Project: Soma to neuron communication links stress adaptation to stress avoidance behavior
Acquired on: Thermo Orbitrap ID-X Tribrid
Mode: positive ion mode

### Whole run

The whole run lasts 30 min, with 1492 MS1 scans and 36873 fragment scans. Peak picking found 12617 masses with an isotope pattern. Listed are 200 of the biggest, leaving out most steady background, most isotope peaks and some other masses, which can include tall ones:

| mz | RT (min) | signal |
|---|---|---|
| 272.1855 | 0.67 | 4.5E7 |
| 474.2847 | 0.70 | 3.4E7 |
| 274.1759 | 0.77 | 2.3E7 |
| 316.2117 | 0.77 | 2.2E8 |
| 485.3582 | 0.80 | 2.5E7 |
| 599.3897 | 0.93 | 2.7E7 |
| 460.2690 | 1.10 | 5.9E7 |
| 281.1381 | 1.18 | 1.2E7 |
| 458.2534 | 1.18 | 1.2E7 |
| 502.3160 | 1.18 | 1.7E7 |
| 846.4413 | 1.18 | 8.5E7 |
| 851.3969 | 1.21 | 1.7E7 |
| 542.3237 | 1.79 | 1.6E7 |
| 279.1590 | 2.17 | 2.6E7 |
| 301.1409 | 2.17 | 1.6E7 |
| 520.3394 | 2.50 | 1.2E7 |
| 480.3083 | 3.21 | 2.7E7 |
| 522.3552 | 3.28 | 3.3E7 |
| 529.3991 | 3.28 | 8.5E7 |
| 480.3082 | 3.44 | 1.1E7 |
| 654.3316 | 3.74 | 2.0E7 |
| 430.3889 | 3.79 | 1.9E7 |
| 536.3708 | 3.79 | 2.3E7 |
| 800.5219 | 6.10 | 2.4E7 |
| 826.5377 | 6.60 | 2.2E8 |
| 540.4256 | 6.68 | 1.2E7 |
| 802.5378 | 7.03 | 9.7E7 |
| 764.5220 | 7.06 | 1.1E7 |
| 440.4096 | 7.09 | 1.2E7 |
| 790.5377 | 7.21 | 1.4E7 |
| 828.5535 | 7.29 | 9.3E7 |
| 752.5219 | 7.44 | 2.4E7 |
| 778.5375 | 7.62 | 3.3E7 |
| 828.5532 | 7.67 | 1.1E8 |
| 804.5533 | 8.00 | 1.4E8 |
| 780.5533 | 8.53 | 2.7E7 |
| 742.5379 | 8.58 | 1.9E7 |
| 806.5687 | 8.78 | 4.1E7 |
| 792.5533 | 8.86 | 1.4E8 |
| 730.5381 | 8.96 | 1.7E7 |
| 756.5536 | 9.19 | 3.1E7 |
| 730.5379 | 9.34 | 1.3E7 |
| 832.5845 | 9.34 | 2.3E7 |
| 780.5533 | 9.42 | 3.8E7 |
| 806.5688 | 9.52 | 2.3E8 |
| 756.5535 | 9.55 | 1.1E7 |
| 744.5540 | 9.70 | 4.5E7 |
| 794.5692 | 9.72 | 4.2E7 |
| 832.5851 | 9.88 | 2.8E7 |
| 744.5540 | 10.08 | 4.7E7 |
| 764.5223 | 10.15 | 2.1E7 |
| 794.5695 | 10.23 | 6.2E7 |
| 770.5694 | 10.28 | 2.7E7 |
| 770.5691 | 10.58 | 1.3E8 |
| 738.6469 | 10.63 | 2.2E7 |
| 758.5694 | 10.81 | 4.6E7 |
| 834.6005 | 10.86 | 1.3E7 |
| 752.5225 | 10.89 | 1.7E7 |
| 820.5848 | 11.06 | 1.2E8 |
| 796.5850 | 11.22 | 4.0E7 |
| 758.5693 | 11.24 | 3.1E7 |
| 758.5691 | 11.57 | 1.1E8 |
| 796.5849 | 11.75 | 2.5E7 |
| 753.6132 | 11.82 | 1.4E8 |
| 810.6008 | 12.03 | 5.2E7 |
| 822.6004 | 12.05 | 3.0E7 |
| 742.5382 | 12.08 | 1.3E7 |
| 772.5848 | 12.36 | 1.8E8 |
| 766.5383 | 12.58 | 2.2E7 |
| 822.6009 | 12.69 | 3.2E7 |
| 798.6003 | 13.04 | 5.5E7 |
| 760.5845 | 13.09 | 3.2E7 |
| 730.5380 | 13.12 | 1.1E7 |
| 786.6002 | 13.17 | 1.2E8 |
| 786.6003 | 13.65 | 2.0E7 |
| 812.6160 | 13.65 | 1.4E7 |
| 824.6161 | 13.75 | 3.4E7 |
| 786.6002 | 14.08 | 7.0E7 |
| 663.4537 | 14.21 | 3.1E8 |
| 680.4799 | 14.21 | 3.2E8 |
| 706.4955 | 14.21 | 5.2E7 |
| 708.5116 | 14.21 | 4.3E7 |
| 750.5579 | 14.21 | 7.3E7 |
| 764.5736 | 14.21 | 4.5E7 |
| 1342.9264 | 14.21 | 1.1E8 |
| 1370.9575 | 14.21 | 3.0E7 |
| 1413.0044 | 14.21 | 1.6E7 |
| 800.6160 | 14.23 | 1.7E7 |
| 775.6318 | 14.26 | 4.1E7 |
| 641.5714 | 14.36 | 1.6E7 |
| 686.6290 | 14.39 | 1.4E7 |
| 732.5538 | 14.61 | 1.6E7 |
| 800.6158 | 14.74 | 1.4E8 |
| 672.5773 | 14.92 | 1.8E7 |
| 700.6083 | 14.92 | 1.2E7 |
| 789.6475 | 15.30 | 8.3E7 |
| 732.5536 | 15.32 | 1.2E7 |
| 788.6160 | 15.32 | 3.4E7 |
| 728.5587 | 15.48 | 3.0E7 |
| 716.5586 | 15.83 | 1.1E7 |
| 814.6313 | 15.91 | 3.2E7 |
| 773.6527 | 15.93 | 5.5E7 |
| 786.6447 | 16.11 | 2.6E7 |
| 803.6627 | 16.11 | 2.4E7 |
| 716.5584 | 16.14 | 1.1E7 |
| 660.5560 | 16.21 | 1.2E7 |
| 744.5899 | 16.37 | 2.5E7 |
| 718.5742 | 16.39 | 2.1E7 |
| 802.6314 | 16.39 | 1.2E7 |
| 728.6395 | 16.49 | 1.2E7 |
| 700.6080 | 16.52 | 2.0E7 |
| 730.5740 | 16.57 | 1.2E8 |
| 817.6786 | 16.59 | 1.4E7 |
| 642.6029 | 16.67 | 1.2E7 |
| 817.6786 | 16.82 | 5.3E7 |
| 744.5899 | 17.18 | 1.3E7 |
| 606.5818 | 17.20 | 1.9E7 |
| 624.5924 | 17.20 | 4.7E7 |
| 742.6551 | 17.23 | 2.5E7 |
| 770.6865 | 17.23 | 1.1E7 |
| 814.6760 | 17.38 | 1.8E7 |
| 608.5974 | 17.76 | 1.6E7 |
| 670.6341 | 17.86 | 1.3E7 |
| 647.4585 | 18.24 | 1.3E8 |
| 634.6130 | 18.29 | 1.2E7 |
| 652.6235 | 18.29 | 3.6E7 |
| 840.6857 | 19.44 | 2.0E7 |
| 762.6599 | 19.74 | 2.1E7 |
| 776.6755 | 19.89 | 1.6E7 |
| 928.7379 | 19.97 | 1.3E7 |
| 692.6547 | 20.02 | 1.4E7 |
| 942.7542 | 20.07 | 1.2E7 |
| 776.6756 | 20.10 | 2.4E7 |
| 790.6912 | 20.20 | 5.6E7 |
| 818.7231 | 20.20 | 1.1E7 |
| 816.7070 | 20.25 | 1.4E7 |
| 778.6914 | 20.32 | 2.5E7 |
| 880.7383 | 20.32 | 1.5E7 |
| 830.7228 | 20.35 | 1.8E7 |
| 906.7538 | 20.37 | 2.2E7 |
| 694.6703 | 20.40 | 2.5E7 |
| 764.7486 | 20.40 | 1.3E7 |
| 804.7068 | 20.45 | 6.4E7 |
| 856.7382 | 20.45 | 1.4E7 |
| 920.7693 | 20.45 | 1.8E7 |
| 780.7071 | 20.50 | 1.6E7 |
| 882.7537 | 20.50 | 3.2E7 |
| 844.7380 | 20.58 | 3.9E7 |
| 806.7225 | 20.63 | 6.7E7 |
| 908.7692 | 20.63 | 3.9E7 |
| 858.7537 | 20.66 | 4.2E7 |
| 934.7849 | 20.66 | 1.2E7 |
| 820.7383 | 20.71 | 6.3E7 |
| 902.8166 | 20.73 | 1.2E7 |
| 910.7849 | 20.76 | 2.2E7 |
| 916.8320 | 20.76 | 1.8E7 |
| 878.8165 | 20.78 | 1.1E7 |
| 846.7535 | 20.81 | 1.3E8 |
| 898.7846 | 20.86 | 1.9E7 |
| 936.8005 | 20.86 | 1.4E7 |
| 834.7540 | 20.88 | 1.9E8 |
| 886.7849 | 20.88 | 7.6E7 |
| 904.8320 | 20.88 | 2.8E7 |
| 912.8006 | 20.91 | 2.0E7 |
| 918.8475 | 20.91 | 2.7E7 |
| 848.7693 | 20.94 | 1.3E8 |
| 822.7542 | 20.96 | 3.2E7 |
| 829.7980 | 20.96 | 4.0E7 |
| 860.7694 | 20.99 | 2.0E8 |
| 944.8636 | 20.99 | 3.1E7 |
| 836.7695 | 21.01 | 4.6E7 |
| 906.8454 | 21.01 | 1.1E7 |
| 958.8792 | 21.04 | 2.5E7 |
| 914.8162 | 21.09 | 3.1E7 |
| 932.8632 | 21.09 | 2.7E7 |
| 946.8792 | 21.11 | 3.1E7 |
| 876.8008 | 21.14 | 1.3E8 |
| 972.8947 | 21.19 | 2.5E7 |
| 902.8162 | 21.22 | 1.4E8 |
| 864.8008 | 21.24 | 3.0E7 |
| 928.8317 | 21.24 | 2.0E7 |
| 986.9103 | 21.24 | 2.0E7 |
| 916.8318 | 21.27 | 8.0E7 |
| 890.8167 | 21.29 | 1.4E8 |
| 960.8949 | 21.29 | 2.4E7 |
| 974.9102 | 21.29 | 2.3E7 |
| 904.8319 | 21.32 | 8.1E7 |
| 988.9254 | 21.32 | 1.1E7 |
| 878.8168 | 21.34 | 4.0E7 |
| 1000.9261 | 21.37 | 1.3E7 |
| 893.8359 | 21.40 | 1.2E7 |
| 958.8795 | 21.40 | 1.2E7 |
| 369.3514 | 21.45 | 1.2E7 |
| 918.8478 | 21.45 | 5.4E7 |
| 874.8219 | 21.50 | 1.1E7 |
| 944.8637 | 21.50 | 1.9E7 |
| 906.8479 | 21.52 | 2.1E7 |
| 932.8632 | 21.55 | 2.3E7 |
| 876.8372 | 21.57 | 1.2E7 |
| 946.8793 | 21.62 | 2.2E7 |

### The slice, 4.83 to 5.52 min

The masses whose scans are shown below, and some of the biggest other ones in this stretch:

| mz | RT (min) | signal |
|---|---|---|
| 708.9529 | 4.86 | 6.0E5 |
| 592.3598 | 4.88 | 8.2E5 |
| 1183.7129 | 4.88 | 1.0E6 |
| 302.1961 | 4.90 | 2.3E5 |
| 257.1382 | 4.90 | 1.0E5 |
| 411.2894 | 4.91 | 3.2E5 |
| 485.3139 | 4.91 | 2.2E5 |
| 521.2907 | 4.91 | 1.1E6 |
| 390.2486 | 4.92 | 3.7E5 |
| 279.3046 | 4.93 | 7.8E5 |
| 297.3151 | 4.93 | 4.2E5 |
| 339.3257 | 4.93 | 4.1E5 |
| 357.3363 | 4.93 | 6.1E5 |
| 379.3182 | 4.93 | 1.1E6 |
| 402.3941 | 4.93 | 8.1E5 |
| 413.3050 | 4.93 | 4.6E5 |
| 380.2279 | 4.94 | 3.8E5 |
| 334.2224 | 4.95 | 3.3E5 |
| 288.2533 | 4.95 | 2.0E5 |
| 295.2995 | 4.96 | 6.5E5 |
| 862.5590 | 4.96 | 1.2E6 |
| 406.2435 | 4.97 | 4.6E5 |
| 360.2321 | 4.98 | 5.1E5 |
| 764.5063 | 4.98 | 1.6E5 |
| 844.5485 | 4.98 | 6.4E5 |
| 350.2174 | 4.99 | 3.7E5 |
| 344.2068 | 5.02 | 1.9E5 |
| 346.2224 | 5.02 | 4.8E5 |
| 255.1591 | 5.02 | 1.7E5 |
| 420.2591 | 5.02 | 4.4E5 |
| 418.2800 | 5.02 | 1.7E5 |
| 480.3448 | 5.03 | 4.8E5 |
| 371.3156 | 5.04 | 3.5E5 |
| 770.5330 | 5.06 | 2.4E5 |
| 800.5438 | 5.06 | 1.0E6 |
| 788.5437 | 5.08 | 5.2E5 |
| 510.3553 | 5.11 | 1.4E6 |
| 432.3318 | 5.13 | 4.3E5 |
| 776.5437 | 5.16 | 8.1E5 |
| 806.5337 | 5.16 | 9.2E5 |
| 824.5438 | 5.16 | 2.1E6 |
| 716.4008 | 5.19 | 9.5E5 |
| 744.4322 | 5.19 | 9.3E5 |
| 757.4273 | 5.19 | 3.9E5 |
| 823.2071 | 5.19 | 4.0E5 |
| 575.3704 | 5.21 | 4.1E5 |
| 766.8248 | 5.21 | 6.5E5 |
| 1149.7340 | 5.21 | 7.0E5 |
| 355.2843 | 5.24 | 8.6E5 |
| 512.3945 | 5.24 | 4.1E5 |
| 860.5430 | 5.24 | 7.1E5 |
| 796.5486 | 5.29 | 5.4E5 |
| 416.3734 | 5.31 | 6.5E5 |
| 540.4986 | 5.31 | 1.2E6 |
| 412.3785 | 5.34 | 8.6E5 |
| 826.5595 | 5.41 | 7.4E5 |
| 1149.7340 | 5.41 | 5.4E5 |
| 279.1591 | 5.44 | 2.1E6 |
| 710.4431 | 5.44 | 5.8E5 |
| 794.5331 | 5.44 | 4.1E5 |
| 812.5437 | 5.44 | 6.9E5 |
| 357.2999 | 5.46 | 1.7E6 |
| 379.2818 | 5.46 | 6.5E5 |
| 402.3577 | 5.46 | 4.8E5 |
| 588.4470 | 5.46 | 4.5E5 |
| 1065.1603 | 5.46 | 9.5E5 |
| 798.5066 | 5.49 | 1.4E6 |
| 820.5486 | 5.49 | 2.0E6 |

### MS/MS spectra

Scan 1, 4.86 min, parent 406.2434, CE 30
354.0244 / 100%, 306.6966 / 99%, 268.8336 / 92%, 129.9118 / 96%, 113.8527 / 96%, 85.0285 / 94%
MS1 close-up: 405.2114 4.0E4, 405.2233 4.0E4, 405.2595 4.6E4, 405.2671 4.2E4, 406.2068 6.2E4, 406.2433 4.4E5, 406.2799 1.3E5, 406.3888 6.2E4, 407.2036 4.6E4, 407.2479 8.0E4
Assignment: Tentative composition C19H36NO8+. A better scan would help confirm this. Much of the strong signal is not assigned to this ion.

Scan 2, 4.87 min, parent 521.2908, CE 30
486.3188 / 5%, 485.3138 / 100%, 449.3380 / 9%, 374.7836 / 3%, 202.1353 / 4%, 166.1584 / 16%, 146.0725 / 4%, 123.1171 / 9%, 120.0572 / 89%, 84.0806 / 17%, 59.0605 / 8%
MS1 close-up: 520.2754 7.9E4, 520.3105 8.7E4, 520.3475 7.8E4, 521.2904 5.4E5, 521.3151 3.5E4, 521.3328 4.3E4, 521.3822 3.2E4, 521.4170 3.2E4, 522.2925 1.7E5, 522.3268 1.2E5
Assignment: Mass differences fit HCl to 485.3138. Small ions: 166.1584 C11H20N+, 123.1171 C9H15+, 84.0806 C5H10N+, 59.0605 C2H7N2+. Possible markers: 84.0806 (lysine or pipecolate immonium). No formula scored well. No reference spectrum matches.

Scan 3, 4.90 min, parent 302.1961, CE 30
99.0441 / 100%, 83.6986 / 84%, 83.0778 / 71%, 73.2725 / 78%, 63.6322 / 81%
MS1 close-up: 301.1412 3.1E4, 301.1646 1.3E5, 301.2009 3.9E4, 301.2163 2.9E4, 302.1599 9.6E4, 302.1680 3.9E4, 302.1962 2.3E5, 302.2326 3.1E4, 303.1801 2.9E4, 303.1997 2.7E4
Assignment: Tentative composition C15H28NO5+. A better scan would help confirm this. Much of the strong signal is not assigned to this ion.

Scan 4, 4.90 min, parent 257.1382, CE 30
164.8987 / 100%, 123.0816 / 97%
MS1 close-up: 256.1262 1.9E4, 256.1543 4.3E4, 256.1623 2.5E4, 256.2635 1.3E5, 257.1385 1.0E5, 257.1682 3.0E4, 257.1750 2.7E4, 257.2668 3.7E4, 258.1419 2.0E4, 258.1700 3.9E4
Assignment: Tentative composition C13H21O5+. Another ion of the same compound would help confirm this. The spectrum may be mixed.

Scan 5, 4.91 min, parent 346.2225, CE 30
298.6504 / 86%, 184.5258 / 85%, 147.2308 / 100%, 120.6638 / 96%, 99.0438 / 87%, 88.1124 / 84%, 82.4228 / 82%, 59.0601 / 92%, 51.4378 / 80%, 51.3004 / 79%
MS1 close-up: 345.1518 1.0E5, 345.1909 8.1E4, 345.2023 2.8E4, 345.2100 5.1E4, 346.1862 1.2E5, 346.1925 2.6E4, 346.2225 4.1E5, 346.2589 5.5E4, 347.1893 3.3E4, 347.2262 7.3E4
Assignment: Tentative composition C17H32NO6+. A better scan would help confirm this. Much of the strong signal is not assigned to this ion.

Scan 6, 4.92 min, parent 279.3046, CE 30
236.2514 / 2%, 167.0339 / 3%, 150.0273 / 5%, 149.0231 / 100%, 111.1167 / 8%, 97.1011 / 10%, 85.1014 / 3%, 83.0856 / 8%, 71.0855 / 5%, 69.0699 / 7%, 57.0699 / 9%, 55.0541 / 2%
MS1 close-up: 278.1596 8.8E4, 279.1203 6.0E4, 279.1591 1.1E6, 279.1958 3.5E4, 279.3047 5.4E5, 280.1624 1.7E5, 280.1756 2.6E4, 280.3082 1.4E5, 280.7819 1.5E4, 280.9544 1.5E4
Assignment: Composition C20H39+; not identified further. Another ion of the same compound would help confirm this. Much of the strong signal is not assigned to this ion. The spectrum may be mixed.

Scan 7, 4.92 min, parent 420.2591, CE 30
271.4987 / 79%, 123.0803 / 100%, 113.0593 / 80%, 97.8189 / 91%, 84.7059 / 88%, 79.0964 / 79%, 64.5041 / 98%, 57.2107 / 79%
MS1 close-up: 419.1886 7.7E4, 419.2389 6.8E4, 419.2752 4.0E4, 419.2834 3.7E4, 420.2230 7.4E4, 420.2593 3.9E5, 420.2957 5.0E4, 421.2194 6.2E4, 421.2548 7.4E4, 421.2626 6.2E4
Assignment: Tentative composition C20H38NO8+. Much of the strong signal is not assigned to this ion.

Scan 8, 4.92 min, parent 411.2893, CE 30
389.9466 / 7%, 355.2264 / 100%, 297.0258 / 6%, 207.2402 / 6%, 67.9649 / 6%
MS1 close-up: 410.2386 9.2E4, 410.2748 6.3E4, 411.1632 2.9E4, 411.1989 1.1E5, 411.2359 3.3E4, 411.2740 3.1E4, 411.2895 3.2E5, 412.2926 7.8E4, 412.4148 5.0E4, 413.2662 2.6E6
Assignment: Composition C27H39O3+; not identified further. Estimated probability 0.92.
Fragment ions:
m/z 355.2264 C23H31O3+ (loss of C4H8)

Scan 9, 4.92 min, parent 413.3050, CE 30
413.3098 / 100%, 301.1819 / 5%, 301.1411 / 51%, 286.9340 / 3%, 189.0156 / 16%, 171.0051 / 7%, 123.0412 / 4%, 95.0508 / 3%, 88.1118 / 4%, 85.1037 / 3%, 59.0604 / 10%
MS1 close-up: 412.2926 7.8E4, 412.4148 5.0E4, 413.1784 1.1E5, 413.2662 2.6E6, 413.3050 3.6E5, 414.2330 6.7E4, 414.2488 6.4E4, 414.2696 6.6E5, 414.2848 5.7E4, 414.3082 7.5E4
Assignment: Small ions: 88.1118 C5H14N+, 59.0604 C2H7N2+. No formula scored well. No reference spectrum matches. The spectrum may be mixed.

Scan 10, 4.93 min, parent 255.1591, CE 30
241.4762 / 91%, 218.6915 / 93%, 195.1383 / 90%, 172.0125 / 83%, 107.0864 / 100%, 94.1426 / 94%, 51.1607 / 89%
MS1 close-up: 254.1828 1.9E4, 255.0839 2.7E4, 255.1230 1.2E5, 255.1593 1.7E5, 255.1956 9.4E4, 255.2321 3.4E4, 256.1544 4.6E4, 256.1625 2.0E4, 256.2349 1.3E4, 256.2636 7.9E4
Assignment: Composition C14H23O4+; not identified further. A better scan would help confirm this. Much of the strong signal is not assigned to this ion. The spectrum may be mixed.

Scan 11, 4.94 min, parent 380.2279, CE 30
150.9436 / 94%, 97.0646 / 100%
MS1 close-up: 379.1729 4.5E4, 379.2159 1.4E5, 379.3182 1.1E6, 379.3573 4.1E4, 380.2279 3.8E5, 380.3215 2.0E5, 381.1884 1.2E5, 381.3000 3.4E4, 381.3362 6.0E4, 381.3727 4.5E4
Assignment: Composition C17H34NO8+; not identified further. Another ion of the same compound would help confirm this. Estimated probability 0.91.
Fragment ions:
m/z 97.0646 C6H9O+

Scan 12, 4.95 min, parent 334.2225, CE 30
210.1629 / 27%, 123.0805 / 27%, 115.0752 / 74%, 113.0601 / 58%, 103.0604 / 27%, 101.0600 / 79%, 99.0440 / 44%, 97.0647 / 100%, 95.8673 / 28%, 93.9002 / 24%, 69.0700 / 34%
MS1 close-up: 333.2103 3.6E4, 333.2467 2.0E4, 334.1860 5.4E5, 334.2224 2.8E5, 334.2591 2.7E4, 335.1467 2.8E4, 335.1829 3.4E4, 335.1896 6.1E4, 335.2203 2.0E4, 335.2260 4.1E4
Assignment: Composition C16H32NO6+; not identified further. A better scan would help confirm this. Estimated probability 0.93. The spectrum may be mixed.
Fragment ions:
m/z 123.0805 C8H11O+
m/z 115.0752 C6H11O2+
m/z 113.0601 C6H9O2+
m/z 101.0600 C5H9O2+
m/z 99.0440 C5H7O2+
m/z 97.0647 C6H9O+
m/z 69.0700 C5H9+

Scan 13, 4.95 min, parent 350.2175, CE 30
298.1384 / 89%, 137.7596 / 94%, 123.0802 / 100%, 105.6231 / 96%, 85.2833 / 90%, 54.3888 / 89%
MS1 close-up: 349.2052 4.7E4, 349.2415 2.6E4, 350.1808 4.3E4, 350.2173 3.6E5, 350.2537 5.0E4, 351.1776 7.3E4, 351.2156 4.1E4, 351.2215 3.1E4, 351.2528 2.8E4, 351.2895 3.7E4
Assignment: Tentative composition C16H32NO7+. A better scan would help confirm this. Much of the strong signal is not assigned to this ion.

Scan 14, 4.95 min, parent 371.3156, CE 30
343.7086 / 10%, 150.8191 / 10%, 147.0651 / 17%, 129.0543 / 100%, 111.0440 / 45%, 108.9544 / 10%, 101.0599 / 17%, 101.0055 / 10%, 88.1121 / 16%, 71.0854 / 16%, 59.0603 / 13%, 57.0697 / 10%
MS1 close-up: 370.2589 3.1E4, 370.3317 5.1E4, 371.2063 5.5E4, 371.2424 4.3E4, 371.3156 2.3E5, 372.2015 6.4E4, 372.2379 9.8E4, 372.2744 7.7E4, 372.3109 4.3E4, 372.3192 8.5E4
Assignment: Likely Di(2-ethylhexyl) adipate, CCCCC(CC)COC(=O)CCCCC(=O)OCC(CC)CCCC (C22H42O4, [M+H]+). Estimated probability 0.86. Class: Fatty Acyls.
Structure candidates for C22H42O4 [M+H]+, most likely first:
Di(2-ethylhexyl) adipate, CCCCC(CC)COC(=O)CCCCC(=O)OCC(CC)CCCC, p=0.86
not listed, p=0.14
Fragment ions:
m/z 147.0651 C6H11O4+
m/z 129.0543 C6H9O3+
m/z 111.0440 C6H7O2+
m/z 101.0599 C5H9O2+
m/z 71.0854 C5H11+
m/z 57.0697 C4H9+ (*CCCC)

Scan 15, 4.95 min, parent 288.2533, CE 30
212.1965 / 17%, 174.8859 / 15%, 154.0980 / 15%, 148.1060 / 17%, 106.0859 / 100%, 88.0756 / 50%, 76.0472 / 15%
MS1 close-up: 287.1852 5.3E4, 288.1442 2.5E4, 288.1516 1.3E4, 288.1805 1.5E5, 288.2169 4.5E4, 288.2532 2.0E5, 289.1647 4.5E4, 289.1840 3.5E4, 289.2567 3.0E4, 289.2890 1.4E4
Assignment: [M+H]+ of C16H33NO3; a weak lead is Lauryl diethanolamide, CCCCCCCCCCCC(=O)N(CCO)CCO or something close to it. Estimated probability 0.61. The spectrum may be mixed.
Fragment ions:
m/z 106.0859 C4H12NO2+
m/z 88.0756 C4H10NO+

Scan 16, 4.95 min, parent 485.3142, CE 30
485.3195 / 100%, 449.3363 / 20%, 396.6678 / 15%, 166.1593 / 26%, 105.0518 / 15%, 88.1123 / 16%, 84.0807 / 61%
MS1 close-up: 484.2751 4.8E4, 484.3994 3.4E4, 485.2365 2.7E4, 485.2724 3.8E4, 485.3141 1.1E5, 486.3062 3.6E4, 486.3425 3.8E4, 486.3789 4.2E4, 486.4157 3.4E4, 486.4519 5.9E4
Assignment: Mass differences fit HCl to 449.3363. Small ions: 88.1123 C5H14N+, 84.0807 C5H10N+. Possible markers: 84.0807 (lysine or pipecolate immonium). No formula scored well. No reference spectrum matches.

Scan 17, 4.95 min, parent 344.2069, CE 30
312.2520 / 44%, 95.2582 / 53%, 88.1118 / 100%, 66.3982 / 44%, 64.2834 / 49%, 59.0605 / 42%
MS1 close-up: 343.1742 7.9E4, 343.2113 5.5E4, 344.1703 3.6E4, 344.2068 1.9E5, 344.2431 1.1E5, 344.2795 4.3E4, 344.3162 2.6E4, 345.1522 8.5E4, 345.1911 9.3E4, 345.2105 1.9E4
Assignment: Tentative composition C17H30NO6+. Another ion of the same compound would help confirm this. Much of the strong signal is not assigned to this ion. The spectrum may be mixed.

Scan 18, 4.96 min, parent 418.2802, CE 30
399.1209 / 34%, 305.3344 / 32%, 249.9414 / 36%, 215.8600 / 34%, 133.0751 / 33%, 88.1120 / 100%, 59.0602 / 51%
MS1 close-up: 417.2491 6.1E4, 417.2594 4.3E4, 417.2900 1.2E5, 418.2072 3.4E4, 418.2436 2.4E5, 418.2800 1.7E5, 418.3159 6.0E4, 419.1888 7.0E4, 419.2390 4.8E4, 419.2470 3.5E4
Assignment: Tentative composition C21H40NO7+. A better scan would help confirm this. Much of the strong signal is not assigned to this ion. The spectrum may be mixed.

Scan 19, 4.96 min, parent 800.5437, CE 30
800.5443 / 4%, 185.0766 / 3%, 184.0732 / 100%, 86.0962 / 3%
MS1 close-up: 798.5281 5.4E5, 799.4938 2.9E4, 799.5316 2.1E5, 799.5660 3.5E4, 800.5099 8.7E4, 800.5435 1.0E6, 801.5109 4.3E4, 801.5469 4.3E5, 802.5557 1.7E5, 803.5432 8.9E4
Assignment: C43H79NO10P+; most likely C43H78NO10P as [M+H]+. No structure assigned. Estimated probability 0.78. Class: Glycerophospholipids.
Fragment ions:
m/z 800.5443 C43H79NO10P+ (precursor)
m/z 184.0732 C5H15NO4P+

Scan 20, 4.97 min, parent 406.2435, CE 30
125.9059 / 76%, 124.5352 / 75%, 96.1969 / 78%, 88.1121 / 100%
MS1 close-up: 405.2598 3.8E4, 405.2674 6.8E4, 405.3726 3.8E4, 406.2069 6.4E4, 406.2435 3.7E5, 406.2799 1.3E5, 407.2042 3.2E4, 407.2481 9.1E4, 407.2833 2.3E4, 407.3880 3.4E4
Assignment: Tentative composition C19H36NO8+. A better scan would help confirm this. Much of the strong signal is not assigned to this ion.

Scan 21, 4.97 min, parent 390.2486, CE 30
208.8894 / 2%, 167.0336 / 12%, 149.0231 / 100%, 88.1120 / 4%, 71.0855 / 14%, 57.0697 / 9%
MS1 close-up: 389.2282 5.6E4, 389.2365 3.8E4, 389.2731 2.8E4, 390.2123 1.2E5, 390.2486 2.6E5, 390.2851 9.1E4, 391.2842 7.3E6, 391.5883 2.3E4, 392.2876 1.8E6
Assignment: Small ions: 71.0855 C5H11+, 57.0697 C4H9+. No formula scored well. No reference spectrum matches.

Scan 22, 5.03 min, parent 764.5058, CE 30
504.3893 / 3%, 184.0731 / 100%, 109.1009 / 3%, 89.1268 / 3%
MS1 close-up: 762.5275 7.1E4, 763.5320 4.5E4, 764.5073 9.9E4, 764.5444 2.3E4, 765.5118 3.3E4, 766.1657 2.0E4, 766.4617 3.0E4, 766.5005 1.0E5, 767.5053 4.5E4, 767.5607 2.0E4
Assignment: Tentative composition C39H75NO11P+. A better scan would help confirm this. Estimated probability 0.76.
Fragment ions:
m/z 184.0731 C5H15NO4P+

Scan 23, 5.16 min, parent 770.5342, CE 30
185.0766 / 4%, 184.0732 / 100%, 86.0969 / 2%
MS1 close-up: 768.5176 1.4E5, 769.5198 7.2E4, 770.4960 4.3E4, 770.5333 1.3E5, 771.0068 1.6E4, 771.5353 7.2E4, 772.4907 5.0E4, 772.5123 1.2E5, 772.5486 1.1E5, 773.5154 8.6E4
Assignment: Tentatively the lipid PC 34:4;O (C42H76NO9P, [M+H]+). Estimated probability 0.67.
Fragment ions:
m/z 184.0732 C5H15NO4P+

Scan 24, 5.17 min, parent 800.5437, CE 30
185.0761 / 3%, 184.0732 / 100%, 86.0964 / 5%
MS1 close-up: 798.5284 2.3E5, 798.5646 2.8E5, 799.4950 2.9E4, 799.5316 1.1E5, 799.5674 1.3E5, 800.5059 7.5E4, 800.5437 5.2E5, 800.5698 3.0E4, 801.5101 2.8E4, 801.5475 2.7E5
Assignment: C43H79NO10P+; most likely C43H78NO10P as [M+H]+. No structure assigned. Estimated probability 0.78. Class: Glycerophospholipids.
Fragment ions:
m/z 184.0732 C5H15NO4P+
m/z 86.0964 C5H12N+

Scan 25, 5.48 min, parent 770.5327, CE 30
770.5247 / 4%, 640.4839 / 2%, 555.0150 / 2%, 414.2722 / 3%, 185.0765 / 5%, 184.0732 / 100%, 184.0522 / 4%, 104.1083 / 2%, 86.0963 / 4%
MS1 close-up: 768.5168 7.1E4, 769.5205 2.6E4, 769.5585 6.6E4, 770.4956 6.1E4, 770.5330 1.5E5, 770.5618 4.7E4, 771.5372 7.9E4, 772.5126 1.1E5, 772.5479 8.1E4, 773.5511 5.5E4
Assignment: Tentatively the lipid PC 34:4;O (C42H76NO9P, [M+H]+). Estimated probability 0.64.
Fragment ions:
m/z 770.5247 C42H77NO9P+ (precursor)
m/z 184.0732 C5H15NO4P+

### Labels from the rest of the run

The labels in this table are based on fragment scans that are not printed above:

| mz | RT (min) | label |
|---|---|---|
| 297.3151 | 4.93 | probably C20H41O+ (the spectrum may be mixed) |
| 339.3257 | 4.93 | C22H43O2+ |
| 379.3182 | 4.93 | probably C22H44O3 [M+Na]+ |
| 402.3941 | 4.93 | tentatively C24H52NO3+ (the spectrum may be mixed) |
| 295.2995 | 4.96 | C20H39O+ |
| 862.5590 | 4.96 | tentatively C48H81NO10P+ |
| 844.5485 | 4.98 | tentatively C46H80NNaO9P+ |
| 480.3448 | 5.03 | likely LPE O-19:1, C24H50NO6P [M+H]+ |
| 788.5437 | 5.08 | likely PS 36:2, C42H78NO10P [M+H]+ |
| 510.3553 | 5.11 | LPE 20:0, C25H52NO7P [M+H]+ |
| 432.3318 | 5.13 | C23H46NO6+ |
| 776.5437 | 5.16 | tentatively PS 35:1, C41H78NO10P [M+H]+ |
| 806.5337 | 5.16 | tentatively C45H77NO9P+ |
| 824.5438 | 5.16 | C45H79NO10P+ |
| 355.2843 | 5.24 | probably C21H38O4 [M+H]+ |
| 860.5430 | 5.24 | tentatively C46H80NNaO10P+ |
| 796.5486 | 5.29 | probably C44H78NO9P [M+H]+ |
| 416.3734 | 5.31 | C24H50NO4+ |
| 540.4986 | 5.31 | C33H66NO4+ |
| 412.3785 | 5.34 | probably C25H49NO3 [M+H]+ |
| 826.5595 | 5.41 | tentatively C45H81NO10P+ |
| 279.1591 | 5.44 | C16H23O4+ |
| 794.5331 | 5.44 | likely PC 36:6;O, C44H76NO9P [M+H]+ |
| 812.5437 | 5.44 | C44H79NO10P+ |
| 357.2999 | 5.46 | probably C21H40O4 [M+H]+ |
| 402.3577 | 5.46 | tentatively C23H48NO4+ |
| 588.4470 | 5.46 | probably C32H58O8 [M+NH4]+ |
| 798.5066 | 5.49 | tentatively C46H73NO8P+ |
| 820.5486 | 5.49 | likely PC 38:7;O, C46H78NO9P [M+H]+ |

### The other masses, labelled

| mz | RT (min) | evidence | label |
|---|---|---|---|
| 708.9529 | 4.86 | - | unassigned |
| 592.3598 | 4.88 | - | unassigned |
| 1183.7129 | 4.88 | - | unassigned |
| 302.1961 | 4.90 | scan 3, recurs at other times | tentatively C15H28NO5+ (the spectrum may be mixed) (perhaps background, or a peak's tail) |
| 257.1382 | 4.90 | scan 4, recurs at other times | tentatively C13H21O5+ (the spectrum may be mixed) (perhaps background, or a peak's tail) |
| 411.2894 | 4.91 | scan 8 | C27H39O3+ |
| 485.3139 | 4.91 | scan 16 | unassigned |
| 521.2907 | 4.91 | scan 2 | unassigned |
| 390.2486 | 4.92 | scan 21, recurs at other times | unassigned (perhaps background, or a peak's tail) |
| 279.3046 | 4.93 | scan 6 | probably C20H39+ (the spectrum may be mixed) |
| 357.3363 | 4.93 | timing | probably [M+H]+ of the molecule that gives 379.3182 (C22H44O3) |
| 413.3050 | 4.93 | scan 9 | unassigned |
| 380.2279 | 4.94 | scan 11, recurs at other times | probably C17H34NO8+ (perhaps background, or a peak's tail) |
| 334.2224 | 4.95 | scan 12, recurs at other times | probably C16H32NO6+ (the spectrum may be mixed) (perhaps background, or a peak's tail) |
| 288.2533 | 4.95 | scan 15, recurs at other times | tentatively Lauryl diethanolamide or an isomer, C16H33NO3 [M+H]+ (the spectrum may be mixed), usually a lab contaminant (perhaps background, or a peak's tail) |
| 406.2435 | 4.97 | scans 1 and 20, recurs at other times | tentatively C19H36NO8+ (the spectrum may be mixed) (perhaps background, or a peak's tail) |
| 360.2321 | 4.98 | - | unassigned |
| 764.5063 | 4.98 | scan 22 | tentatively C39H75NO11P+ |
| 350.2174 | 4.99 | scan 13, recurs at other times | tentatively C16H32NO7+ (the spectrum may be mixed) (perhaps background, or a peak's tail) |
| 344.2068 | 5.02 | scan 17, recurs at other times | tentatively C17H30NO6+ (the spectrum may be mixed) (perhaps background, or a peak's tail) |
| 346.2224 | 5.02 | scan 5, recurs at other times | tentatively C17H32NO6+ (the spectrum may be mixed) (perhaps background, or a peak's tail) |
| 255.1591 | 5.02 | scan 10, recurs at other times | probably C14H23O4+ (the spectrum may be mixed) (perhaps background, or a peak's tail) |
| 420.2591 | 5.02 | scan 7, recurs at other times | tentatively C20H38NO8+ (the spectrum may be mixed) (perhaps background, or a peak's tail) |
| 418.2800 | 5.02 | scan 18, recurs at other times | tentatively C21H40NO7+ (the spectrum may be mixed) (perhaps background, or a peak's tail) |
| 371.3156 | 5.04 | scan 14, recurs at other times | likely Di(2-ethylhexyl) adipate, C22H42O4 [M+H]+, usually a lab contaminant (perhaps background, or a peak's tail) |
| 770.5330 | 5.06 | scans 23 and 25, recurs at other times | tentatively PC 34:4;O, C42H76NO9P [M+H]+ (perhaps background, or a peak's tail) |
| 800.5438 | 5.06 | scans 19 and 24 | probably C43H78NO10P [M+H]+ |
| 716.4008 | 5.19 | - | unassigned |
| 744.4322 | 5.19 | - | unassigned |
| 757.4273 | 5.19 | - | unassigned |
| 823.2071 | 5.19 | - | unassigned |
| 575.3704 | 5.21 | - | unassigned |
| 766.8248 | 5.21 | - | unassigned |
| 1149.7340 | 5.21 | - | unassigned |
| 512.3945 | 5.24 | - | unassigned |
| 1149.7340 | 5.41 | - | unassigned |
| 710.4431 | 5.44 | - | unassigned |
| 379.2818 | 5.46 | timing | probably [M+Na]+ of the molecule that gives 357.2999 (C21H40O4) |
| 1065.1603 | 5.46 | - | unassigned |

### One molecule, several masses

- At 4.93 min, 2 masses probably come from one molecule, C22H44O3: 379.3182 [M+Na]+ and 357.3363 [M+H]+.
- At 5.46 min, 2 masses probably come from one molecule, C21H40O4: 357.2999 [M+H]+ and 379.2818 [M+Na]+.